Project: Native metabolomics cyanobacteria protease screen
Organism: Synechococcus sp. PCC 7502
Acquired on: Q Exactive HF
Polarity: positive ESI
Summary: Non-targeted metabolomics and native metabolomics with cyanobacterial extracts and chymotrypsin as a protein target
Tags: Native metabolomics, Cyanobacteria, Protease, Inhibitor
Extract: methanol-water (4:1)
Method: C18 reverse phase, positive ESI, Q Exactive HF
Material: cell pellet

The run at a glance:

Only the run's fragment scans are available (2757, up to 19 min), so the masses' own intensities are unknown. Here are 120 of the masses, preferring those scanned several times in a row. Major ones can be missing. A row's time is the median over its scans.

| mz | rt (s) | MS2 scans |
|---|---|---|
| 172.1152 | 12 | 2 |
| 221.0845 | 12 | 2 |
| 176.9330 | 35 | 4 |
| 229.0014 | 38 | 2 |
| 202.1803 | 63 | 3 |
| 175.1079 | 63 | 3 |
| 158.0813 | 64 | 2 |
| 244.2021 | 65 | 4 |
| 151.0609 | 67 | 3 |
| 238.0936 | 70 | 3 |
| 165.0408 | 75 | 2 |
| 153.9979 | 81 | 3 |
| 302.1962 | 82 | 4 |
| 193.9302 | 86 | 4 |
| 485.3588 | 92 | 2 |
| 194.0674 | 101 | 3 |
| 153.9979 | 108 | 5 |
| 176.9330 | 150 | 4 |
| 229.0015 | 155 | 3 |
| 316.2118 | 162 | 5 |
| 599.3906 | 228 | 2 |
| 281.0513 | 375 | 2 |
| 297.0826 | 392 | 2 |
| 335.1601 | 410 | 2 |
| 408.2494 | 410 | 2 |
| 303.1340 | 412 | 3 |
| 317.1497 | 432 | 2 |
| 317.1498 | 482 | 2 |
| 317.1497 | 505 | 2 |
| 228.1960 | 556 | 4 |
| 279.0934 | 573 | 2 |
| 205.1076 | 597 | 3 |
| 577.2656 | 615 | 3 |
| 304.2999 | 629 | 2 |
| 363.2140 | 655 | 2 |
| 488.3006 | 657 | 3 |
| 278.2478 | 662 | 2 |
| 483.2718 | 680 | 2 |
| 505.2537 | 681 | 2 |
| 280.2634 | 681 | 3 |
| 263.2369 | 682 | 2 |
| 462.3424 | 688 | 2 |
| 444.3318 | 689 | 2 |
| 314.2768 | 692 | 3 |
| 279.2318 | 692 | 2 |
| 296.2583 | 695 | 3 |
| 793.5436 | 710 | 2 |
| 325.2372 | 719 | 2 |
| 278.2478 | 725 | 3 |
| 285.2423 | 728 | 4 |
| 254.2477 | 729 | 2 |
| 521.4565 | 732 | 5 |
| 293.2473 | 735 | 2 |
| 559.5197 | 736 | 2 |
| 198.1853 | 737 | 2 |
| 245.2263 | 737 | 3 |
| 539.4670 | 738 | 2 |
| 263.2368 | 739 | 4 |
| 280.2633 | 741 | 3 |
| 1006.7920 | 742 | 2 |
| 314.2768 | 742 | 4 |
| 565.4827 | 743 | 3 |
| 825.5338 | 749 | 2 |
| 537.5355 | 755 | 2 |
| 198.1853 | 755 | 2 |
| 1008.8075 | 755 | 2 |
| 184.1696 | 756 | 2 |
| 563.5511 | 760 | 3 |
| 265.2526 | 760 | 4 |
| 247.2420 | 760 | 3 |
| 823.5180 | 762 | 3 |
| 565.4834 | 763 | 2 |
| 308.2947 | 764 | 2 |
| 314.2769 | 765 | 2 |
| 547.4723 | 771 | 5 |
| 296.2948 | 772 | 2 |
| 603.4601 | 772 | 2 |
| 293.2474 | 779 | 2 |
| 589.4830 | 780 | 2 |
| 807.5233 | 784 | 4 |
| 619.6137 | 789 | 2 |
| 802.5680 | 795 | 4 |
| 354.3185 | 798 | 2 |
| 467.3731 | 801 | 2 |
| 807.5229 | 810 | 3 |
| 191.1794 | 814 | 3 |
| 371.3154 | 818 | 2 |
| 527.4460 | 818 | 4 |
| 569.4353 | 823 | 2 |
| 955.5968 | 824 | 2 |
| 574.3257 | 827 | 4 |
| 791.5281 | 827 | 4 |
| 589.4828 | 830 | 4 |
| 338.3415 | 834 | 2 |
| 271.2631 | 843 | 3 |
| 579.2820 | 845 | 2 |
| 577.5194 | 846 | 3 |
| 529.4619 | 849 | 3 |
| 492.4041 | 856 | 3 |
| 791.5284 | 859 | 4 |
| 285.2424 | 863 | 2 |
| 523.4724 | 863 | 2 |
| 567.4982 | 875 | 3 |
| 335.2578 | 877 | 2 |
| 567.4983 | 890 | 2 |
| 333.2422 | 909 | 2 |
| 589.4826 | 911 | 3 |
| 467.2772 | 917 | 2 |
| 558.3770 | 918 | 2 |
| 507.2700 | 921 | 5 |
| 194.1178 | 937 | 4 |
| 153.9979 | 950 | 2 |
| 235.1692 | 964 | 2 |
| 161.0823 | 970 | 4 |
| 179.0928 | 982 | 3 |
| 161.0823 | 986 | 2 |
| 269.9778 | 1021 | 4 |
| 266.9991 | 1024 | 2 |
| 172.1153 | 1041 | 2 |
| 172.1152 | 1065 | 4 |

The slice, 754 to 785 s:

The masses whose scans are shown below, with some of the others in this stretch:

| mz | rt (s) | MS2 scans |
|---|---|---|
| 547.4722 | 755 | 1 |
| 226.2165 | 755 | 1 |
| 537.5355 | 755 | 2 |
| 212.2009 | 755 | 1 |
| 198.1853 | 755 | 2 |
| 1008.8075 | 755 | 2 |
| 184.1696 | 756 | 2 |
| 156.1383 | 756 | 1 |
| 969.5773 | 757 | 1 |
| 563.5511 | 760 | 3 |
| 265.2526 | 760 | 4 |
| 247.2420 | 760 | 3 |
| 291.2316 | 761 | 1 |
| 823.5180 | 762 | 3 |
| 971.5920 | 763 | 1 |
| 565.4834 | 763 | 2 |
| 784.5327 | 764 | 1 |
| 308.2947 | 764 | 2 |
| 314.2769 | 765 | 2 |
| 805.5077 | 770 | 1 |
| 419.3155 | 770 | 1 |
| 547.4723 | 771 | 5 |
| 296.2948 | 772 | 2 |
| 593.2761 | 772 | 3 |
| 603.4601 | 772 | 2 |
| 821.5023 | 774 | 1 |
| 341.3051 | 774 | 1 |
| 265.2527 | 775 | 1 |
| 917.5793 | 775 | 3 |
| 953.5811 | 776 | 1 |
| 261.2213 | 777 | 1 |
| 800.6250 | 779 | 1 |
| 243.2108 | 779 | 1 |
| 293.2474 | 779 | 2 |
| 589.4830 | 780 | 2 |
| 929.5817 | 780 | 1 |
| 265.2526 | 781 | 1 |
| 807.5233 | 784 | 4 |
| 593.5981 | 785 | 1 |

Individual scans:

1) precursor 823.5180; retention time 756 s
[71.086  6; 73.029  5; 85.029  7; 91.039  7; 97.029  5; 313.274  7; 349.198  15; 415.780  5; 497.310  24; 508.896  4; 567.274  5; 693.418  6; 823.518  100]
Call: By mass alone: 97.029 C5H5O2+, 91.039 C3H7O3+, 85.029 C4H5O2+, 73.029 C3H5O2+. No confident formula. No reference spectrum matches.

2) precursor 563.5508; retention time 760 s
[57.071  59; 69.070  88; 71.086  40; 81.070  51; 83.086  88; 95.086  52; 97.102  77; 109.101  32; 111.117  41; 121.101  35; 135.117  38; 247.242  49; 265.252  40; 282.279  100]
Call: The ion is C36H71N2O2+. (p = 1.00). Class: Fatty Acyls.
Annotated peaks:
- 57.071 C4H9+
- 69.070 C5H9+
- 71.086 C5H11+
- 81.070 C6H9+
- 83.086 C6H11+
- 95.086 C7H11+
- 97.102 C7H13+
- 109.101 C8H13+
- 111.117 C8H15+
- 121.101 C9H13+
- 135.117 C10H15+
- 247.242 C18H31+

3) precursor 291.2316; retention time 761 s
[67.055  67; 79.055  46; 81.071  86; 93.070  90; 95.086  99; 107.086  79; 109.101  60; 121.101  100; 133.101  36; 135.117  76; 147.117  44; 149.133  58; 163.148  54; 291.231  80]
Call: The ion is C19H31O2+. (p = 1.00).
Annotated peaks:
- 67.055 C5H7+
- 79.055 C6H7+
- 81.071 C6H9+
- 93.070 C7H9+ (C12H22O2 lost)
- 95.086 C7H11+ (C12H20O2 lost)
- 107.086 C8H11+ (C11H20O2 lost)
- 109.101 C8H13+ (C11H18O2 lost)
- 121.101 C9H13+ (C10H18O2 lost)
- 133.101 C10H13+ (C9H18O2 lost)
- 135.117 C10H15+ (C9H16O2 lost)
- 147.117 C11H15+ (C8H16O2 lost)
- 149.133 C11H17+ (C8H14O2 lost)
- 163.148 C12H19+ (C7H12O2 lost)
- 291.231 precursor

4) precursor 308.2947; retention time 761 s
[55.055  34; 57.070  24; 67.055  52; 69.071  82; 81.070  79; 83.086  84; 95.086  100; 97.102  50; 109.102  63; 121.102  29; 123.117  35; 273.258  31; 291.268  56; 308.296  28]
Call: A weak lead: FA 20:2 amide, C20H37NO, [M+H]+. (p = 0.59).
Annotated peaks:
- 55.055 C4H7+
- 57.070 C4H9+
- 67.055 C5H7+
- 69.071 C5H9+
- 81.070 C6H9+
- 83.086 C6H11+
- 95.086 C7H11+
- 97.102 C7H13+
- 109.102 C8H13+ (C12H25NO lost)
- 121.102 C9H13+ (C11H25NO lost)
- 123.117 C9H15+ (C11H23NO lost)
- 308.296 precursor

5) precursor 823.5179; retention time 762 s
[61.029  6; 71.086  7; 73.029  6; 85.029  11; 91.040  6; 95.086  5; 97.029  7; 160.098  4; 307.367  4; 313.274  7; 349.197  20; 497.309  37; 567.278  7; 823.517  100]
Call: By mass alone: 160.098 C7H14NO3+, 97.029 C5H5O2+, 95.086 C7H11+, 91.040 C3H7O3+, 73.029 C3H5O2+, 61.029 C2H5O2+. No confident formula. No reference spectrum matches.

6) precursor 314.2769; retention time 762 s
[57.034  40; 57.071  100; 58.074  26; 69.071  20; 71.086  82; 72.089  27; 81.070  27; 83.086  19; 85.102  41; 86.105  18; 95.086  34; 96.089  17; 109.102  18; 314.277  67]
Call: By mass alone: 109.102 C8H13+, 95.086 C7H11+, 85.102 C6H13+, 83.086 C6H11+, 81.070 C6H9+, 71.086 C5H11+, 69.071 C5H9+. No confident formula. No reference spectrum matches.

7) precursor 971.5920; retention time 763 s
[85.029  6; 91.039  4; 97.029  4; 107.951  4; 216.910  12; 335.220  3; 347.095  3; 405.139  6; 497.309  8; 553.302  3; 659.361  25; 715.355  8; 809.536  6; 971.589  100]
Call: By mass alone: 97.029 C5H5O2+, 91.039 C3H7O3+, 85.029 C4H5O2+. No confident formula. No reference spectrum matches.

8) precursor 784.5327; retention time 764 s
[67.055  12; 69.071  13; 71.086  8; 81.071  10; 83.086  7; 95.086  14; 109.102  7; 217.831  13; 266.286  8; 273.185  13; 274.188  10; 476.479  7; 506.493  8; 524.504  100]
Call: A weak lead: PI-Cer 33:0;O3, C39H78NO12P, [M+H]+. (p = 0.68).
Annotated peaks:
- 67.055 C5H7+
- 69.071 C5H9+
- 71.086 C5H11+
- 81.071 C6H9+
- 83.086 C6H11+
- 95.086 C7H11+
- 109.102 C8H13+
- 273.185 C18H25O2+
- 524.504 C33H66NO3+

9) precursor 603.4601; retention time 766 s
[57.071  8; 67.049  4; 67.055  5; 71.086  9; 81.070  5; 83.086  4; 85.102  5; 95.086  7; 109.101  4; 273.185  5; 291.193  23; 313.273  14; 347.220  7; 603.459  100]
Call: Tentative composition C35H64NaO6+. This spectrum alone may not be enough to confirm it. (p = 0.64).
Annotated peaks:
- 57.071 C4H9+
- 67.055 C5H7+
- 71.086 C5H11+
- 81.070 C6H9+
- 83.086 C6H11+
- 85.102 C6H13+
- 95.086 C7H11+
- 109.101 C8H13+
- 273.185 C18H25O2+
- 291.193 C16H28NaO3+
- 347.220 C19H32NaO4+
- 603.459 precursor

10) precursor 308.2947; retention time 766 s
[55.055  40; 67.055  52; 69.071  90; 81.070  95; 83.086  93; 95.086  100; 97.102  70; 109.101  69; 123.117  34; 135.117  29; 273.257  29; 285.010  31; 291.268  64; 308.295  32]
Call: A weak lead: FA 20:2 amide, C20H37NO, [M+H]+. (p = 0.50).
Annotated peaks:
- 55.055 C4H7+
- 67.055 C5H7+
- 69.071 C5H9+
- 81.070 C6H9+
- 83.086 C6H11+
- 95.086 C7H11+
- 97.102 C7H13+
- 109.101 C8H13+ (C12H25NO lost)
- 123.117 C9H15+ (C11H23NO lost)
- 135.117 C10H15+ (C10H23NO lost)
- 291.268 C20H35O+ (NH3 lost)
- 308.295 precursor

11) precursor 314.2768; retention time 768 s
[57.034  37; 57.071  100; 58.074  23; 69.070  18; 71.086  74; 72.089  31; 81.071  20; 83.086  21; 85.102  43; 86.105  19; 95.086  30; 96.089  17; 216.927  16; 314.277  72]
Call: By mass alone: 95.086 C7H11+, 85.102 C6H13+, 83.086 C6H11+, 81.071 C6H9+, 71.086 C5H11+, 69.070 C5H9+, 57.034 C3H5O+. No confident formula. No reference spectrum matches.

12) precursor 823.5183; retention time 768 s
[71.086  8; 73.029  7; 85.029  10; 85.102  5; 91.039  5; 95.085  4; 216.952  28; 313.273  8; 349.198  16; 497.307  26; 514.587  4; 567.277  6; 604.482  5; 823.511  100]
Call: By mass alone: 91.039 C3H7O3+, 85.102 C6H13+, 85.029 C4H5O2+, 73.029 C3H5O2+, 71.086 C5H11+. No confident formula. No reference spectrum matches.

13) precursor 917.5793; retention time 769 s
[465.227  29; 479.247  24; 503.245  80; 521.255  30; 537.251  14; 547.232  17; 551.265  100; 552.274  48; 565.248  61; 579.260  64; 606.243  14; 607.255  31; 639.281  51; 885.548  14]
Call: Tentative composition C56H77N4O7+. (p = 0.54).
Possible structures for C56H76N4O7 [M+H]+ (probability):
- C=Cc1c(C)c2cc3nc(c4c5nc(cc6[nH]c(cc1[nH]2)c(C)c6CC)C(C)=C5C(=O)OC4(OC)C(=O)OC)C(CCC(=O)OCC=C(C)CCCC(C)CCCC(C)CCCC(C)C)C3C, p=27%
- C=Cc1c2[nH]c(c1C)C=C1N=C(C(=C(O)C(=O)OC)C3=NC(=CC4=NC(=C2)C(C)=C4CC)C(C)=C3C(=O)OC)C(CCC(=O)OCC=C(C)CCCC(C)CCCC(C)CCCC(C)C)C1C, p=4%
- none of these, p=69%
Annotated peaks:
- 465.227 C26H31N3O5+•
- 479.247 C32H33NO3+•
- 537.251 C32H33N4O4+
- 547.232 C30H33N3O7+•
- 551.265 C30H37N3O7+•
- 552.274 C30H38N3O7+

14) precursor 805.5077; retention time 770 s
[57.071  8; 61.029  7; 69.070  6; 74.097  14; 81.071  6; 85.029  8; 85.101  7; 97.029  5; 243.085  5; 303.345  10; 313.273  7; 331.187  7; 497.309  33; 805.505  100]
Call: By mass alone: 97.029 C5H5O2+, 85.101 C6H13+, 85.029 C4H5O2+, 81.071 C6H9+, 74.097 C4H12N+, 69.070 C5H9+. No confident formula. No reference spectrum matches.

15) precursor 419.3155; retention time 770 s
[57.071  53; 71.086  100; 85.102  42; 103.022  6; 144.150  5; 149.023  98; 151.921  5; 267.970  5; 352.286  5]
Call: By mass alone: 149.023 C8H5O3+, 85.102 C6H13+, 71.086 C5H11+. No confident formula. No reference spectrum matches.

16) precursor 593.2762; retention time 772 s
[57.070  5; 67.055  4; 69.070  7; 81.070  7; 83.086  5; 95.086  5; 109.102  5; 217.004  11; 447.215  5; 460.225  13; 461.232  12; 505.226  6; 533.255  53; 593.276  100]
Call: By mass alone: 109.102 C8H13+, 95.086 C7H11+, 83.086 C6H11+, 81.070 C6H9+, 69.070 C5H9+, 67.055 C5H7+, 57.070 C4H9+. No confident formula. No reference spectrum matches.

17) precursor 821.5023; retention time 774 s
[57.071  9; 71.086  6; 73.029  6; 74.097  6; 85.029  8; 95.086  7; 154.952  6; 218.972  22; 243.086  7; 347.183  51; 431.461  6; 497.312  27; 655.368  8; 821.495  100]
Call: By mass alone: 95.086 C7H11+, 85.029 C4H5O2+, 74.097 C4H12N+, 73.029 C3H5O2+. No confident formula. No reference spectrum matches.

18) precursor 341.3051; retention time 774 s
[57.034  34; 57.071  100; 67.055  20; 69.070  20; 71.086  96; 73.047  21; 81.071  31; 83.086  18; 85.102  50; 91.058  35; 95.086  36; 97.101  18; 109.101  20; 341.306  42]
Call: Lipid MG 18:0 (C21H42O4, [M+H-H2O]+); chains and positions are not fixed. (p = 0.91).
Annotated peaks:
- 57.034 C3H5O+
- 57.071 C4H9+
- 67.055 C5H7+
- 69.070 C5H9+
- 71.086 C5H11+
- 81.071 C6H9+
- 83.086 C6H11+
- 85.102 C6H13+
- 95.086 C7H11+
- 97.101 C7H13+
- 109.101 C8H13+
- 341.306 precursor

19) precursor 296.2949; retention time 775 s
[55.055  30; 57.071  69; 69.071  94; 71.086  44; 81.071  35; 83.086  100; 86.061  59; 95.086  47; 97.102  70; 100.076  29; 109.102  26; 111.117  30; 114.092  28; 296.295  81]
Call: The ion is C19H38NO+. (p = 1.00). Class: Fatty Acyls.
Annotated peaks:
- 55.055 C4H7+
- 57.071 C4H9+
- 69.071 C5H9+
- 71.086 C5H11+
- 81.071 C6H9+
- 83.086 C6H11+
- 86.061 C4H8NO+
- 95.086 C7H11+
- 97.102 C7H13+ (C12H25NO lost)
- 100.076 C5H10NO+ (C14H28 lost)
- 109.102 C8H13+ (C11H25NO lost)
- 111.117 C8H15+ (C11H23NO lost)
- 114.092 C6H12NO+ (C13H26 lost)
- 296.295 precursor

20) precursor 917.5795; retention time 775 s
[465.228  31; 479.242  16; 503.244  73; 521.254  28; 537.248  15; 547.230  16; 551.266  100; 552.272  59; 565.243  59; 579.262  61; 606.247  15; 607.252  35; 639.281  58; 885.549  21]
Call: Tentative composition C56H77N4O7+. (p = 0.54).
Possible structures for C56H76N4O7 [M+H]+ (probability):
- C=Cc1c(C)c2cc3nc(c4c5nc(cc6[nH]c(cc1[nH]2)c(C)c6CC)C(C)=C5C(=O)OC4(OC)C(=O)OC)C(CCC(=O)OCC=C(C)CCCC(C)CCCC(C)CCCC(C)C)C3C, p=27%
- C=Cc1c2[nH]c(c1C)C=C1N=C(C(=C(O)C(=O)OC)C3=NC(=CC4=NC(=C2)C(C)=C4CC)C(C)=C3C(=O)OC)C(CCC(=O)OCC=C(C)CCCC(C)CCCC(C)CCCC(C)C)C1C, p=4%
- none of these, p=69%
Annotated peaks:
- 465.228 C28H33O6+
- 521.254 C31H37O7+
- 537.248 C29H35N3O7+•
- 551.266 C33H35N4O4+
- 552.272 C30H38N3O7+
- 579.262 C34H35N4O5+

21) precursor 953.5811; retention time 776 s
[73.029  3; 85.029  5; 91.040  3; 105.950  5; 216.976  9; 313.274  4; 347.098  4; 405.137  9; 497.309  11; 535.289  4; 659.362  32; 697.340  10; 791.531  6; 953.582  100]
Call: Precursor loses C6H10O5 to 791.531. By mass alone: 91.040 C3H7O3+, 85.029 C4H5O2+, 73.029 C3H5O2+. No confident formula. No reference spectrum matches.

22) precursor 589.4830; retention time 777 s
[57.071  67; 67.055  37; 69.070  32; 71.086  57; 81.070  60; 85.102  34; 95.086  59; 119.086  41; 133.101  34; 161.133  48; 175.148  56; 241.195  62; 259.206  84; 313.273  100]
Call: The ion is C37H65O5+. (p = 0.99).
Annotated peaks:
- 57.071 C4H9+
- 67.055 C5H7+
- 69.070 C5H9+
- 71.086 C5H11+
- 81.070 C6H9+
- 85.102 C6H13+
- 95.086 C7H11+
- 119.086 C9H11+
- 133.101 C10H13+
- 161.133 C12H17+
- 175.148 C13H19+
- 241.195 C18H25+
- 259.206 C18H27O+

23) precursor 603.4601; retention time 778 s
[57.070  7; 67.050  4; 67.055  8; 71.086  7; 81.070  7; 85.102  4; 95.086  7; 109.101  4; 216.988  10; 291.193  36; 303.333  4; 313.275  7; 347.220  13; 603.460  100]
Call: Tentative composition C35H64NaO6+. This spectrum alone may not be enough to confirm it. (p = 0.53).
Annotated peaks:
- 57.070 C4H9+
- 67.055 C5H7+
- 71.086 C5H11+
- 81.070 C6H9+
- 85.102 C6H13+
- 95.086 C7H11+
- 109.101 C8H13+
- 291.193 C16H28NaO3+
- 313.275 C19H37O3+
- 347.220 C19H32NaO4+
- 603.460 precursor

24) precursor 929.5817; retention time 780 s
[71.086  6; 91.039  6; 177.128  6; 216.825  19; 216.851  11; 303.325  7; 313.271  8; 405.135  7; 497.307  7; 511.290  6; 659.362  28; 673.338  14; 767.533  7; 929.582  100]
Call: Precursor loses C6H10O5 to 767.533. By mass alone: 91.039 C3H7O3+, 71.086 C5H11+. No confident formula. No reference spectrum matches.

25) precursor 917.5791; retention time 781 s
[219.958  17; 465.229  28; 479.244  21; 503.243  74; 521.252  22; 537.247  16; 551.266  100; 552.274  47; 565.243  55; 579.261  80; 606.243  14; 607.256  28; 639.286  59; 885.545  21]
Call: Tentative composition C56H77N4O7+. (p = 0.54).
Possible structures for C56H76N4O7 [M+H]+ (probability):
- C=Cc1c(C)c2cc3nc(c4c5nc(cc6[nH]c(cc1[nH]2)c(C)c6CC)C(C)=C5C(=O)OC4(OC)C(=O)OC)C(CCC(=O)OCC=C(C)CCCC(C)CCCC(C)CCCC(C)C)C3C, p=27%
- C=Cc1c2[nH]c(c1C)C=C1N=C(C(=C(O)C(=O)OC)C3=NC(=CC4=NC(=C2)C(C)=C4CC)C(C)=C3C(=O)OC)C(CCC(=O)OCC=C(C)CCCC(C)CCCC(C)CCCC(C)C)C1C, p=4%
- none of these, p=69%
Annotated peaks:
- 503.243 C29H33N3O5+•
- 551.266 C33H35N4O4+
- 552.274 C30H38N3O7+
- 579.261 C34H35N4O5+
- 607.256 C35H35N4O6+

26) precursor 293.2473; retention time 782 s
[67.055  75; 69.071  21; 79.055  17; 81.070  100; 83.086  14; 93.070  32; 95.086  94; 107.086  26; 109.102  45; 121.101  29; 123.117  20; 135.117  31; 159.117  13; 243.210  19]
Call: A weak lead: FA 18:3 methyl ester, C19H32O2, [M+H]+. (p = 0.84).
Annotated peaks:
- 67.055 C5H7+
- 69.071 C5H9+
- 79.055 C6H7+
- 81.070 C6H9+
- 83.086 C6H11+
- 93.070 C7H9+
- 95.086 C7H11+ (C12H22O2 lost)
- 107.086 C8H11+ (C11H22O2 lost)
- 109.102 C8H13+ (C11H20O2 lost)
- 121.101 C9H13+ (C10H20O2 lost)
- 123.117 C9H15+ (C10H18O2 lost)
- 135.117 C10H15+ (C9H18O2 lost)
- 159.117 C12H15+

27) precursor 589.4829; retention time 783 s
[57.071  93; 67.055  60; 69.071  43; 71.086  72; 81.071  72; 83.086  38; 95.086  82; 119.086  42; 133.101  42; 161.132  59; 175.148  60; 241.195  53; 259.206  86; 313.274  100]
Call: The ion is C37H65O5+. (p = 0.99).
Annotated peaks:
- 57.071 C4H9+
- 67.055 C5H7+
- 69.071 C5H9+
- 71.086 C5H11+
- 81.071 C6H9+
- 83.086 C6H11+
- 95.086 C7H11+
- 119.086 C9H11+
- 133.101 C10H13+
- 161.132 C12H17+
- 175.148 C13H19+
- 241.195 C18H25+
- 259.206 C18H27O+

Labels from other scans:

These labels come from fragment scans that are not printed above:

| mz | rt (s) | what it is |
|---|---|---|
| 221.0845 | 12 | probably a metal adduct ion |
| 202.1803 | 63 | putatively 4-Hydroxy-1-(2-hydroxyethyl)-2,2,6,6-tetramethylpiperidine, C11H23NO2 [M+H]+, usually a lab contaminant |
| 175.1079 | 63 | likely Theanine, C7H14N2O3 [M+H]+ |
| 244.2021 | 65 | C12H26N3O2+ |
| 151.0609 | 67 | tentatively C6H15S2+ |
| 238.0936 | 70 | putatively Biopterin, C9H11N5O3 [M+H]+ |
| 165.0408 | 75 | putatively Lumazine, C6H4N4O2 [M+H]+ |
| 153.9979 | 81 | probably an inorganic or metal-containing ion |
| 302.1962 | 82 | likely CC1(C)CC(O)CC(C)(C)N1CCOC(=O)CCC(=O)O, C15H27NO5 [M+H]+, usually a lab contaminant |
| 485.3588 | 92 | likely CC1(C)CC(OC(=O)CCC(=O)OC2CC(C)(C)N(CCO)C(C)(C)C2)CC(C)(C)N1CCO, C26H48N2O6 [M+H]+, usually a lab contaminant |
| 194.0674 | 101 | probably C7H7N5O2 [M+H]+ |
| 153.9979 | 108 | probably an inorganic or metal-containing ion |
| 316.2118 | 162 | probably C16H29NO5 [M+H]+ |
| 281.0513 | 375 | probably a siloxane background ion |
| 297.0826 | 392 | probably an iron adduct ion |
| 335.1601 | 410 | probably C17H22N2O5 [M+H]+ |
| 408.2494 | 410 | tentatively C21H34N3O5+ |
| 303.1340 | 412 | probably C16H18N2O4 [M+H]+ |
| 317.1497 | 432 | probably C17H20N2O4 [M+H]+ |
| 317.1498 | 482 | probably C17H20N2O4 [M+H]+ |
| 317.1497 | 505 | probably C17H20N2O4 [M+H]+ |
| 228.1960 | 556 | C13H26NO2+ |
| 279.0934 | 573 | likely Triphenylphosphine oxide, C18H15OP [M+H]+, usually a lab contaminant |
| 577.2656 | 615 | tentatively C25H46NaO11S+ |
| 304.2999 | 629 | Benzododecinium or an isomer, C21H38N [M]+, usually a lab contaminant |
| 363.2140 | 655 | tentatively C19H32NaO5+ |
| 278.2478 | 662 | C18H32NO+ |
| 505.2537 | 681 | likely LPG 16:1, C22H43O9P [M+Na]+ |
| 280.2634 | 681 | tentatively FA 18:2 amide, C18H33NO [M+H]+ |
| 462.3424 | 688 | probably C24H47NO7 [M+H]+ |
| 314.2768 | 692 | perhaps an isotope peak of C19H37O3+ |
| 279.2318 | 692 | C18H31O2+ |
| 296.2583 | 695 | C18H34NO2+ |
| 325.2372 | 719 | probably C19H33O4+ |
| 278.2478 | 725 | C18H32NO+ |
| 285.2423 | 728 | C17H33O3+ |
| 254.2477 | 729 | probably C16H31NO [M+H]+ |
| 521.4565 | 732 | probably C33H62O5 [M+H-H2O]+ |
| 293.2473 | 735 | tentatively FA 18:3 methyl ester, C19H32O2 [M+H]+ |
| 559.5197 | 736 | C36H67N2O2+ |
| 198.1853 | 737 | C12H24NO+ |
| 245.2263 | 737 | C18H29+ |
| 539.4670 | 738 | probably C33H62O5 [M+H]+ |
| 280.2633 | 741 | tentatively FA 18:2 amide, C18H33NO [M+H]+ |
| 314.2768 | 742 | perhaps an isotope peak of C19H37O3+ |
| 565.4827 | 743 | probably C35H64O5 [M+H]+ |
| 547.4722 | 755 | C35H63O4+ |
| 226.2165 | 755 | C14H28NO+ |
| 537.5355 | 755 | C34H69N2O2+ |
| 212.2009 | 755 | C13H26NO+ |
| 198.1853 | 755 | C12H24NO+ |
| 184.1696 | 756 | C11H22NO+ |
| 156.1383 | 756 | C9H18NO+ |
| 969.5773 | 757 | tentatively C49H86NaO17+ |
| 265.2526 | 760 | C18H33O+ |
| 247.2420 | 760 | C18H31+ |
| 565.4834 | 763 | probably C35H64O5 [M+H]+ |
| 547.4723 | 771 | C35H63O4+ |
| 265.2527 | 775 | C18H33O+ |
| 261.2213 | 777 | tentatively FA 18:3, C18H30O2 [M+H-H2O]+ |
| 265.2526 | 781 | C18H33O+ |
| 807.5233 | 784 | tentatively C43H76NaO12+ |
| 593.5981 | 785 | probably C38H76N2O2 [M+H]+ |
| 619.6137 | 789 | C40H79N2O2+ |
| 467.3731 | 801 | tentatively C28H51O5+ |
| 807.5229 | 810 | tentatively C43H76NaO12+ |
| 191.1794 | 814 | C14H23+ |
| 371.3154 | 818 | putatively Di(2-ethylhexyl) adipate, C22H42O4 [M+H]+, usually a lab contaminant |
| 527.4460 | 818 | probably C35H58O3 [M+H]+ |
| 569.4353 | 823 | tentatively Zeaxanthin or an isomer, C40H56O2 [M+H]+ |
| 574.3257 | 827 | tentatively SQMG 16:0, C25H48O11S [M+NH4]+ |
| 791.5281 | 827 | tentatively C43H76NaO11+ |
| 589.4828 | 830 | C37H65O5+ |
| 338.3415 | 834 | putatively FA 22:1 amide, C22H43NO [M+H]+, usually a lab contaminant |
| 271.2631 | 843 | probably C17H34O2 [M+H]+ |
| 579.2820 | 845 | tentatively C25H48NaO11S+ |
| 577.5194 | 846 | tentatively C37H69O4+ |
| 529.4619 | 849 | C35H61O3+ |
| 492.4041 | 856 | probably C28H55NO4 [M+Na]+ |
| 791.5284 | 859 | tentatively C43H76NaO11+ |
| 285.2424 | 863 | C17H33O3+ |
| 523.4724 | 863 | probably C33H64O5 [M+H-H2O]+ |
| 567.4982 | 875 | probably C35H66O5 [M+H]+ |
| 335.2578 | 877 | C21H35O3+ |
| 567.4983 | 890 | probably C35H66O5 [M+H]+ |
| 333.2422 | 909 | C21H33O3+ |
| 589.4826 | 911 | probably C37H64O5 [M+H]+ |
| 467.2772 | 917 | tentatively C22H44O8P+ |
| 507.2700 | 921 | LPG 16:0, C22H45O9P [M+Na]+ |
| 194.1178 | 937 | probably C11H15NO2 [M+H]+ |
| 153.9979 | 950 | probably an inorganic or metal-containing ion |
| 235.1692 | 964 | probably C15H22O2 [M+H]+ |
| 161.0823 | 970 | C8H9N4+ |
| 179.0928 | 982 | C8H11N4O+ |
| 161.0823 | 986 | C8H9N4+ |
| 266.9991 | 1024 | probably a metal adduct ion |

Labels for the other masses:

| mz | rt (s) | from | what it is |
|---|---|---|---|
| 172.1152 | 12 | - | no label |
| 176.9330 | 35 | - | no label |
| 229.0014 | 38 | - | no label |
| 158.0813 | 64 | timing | probably [M+H-NH3]+ of the molecule that gives 175.1079 (likely Theanine) |
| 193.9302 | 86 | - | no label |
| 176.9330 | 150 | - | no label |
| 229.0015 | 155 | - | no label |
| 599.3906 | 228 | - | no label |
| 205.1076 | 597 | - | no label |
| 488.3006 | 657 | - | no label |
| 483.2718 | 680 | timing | probably [M+H]+ of the molecule that gives 505.2537 (likely LPG 16:1) |
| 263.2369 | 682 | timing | probably [M+H-NH3]+ of the molecule that gives 280.2634 (tentatively FA 18:2 amide) |
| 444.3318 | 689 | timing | probably [M+H-H2O]+ of the molecule that gives 462.3424 (C24H47NO7) |
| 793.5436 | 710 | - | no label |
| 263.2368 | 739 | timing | probably [M+H-NH3]+ of the molecule that gives 280.2633 (tentatively FA 18:2 amide) |
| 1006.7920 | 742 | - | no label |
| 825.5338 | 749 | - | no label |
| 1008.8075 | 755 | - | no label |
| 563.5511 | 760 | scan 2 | C36H71N2O2+ |
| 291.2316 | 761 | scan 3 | C19H31O2+ |
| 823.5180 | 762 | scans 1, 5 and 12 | no label |
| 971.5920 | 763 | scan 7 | no label |
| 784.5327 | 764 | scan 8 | tentatively PI-Cer 33:0;O3, C39H78NO12P [M+H]+ |
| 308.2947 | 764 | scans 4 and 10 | tentatively FA 20:2 amide, C20H37NO [M+H]+ |
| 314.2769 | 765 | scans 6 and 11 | no label |
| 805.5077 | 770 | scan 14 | no label |
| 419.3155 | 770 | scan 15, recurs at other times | no label (perhaps background, or a peak's tail) |
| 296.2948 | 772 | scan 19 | C19H38NO+ |
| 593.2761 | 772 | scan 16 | no label |
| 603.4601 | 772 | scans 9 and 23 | tentatively C35H64NaO6+ |
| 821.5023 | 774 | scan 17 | no label |
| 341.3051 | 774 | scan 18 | MG 18:0, C21H42O4 [M+H-H2O]+ |
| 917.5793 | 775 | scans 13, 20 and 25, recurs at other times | tentatively C56H77N4O7+ (perhaps background, or a peak's tail) |
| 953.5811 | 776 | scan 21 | no label |
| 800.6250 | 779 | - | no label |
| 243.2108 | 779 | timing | probably [M+H-2H2O]+ of the molecule that gives 261.2213 (tentatively FA 18:3) |
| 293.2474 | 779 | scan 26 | tentatively FA 18:3 methyl ester, C19H32O2 [M+H]+ |
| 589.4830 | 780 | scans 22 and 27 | C37H65O5+ |
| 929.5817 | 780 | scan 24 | no label |
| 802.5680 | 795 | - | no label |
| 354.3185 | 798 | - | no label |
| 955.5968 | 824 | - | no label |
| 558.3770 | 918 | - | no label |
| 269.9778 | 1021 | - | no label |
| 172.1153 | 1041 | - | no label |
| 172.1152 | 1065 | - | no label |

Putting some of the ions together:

- At 63 s, 2 masses probably come from one molecule, likely Theanine (C7H14N2O3): 175.1079 [M+H]+ and 158.0813 [M+H-NH3]+.
- At 681 s, 2 masses probably come from one molecule, likely LPG 16:1 (C22H43O9P): 505.2537 [M+Na]+ and 483.2718 [M+H]+.
- At 681 s, 2 masses probably come from one molecule, tentatively FA 18:2 amide (C18H33NO): 280.2634 [M+H]+ and 263.2369 [M+H-NH3]+.
- At 688 s, 2 masses probably come from one molecule, C24H47NO7: 462.3424 [M+H]+ and 444.3318 [M+H-H2O]+.
- At 741 s, 2 masses probably come from one molecule, tentatively FA 18:2 amide (C18H33NO): 280.2633 [M+H]+ and 263.2368 [M+H-NH3]+.
- At 777 s, 2 masses probably come from one molecule, tentatively FA 18:3 (C18H30O2): 261.2213 [M+H-H2O]+ and 243.2108 [M+H-2H2O]+.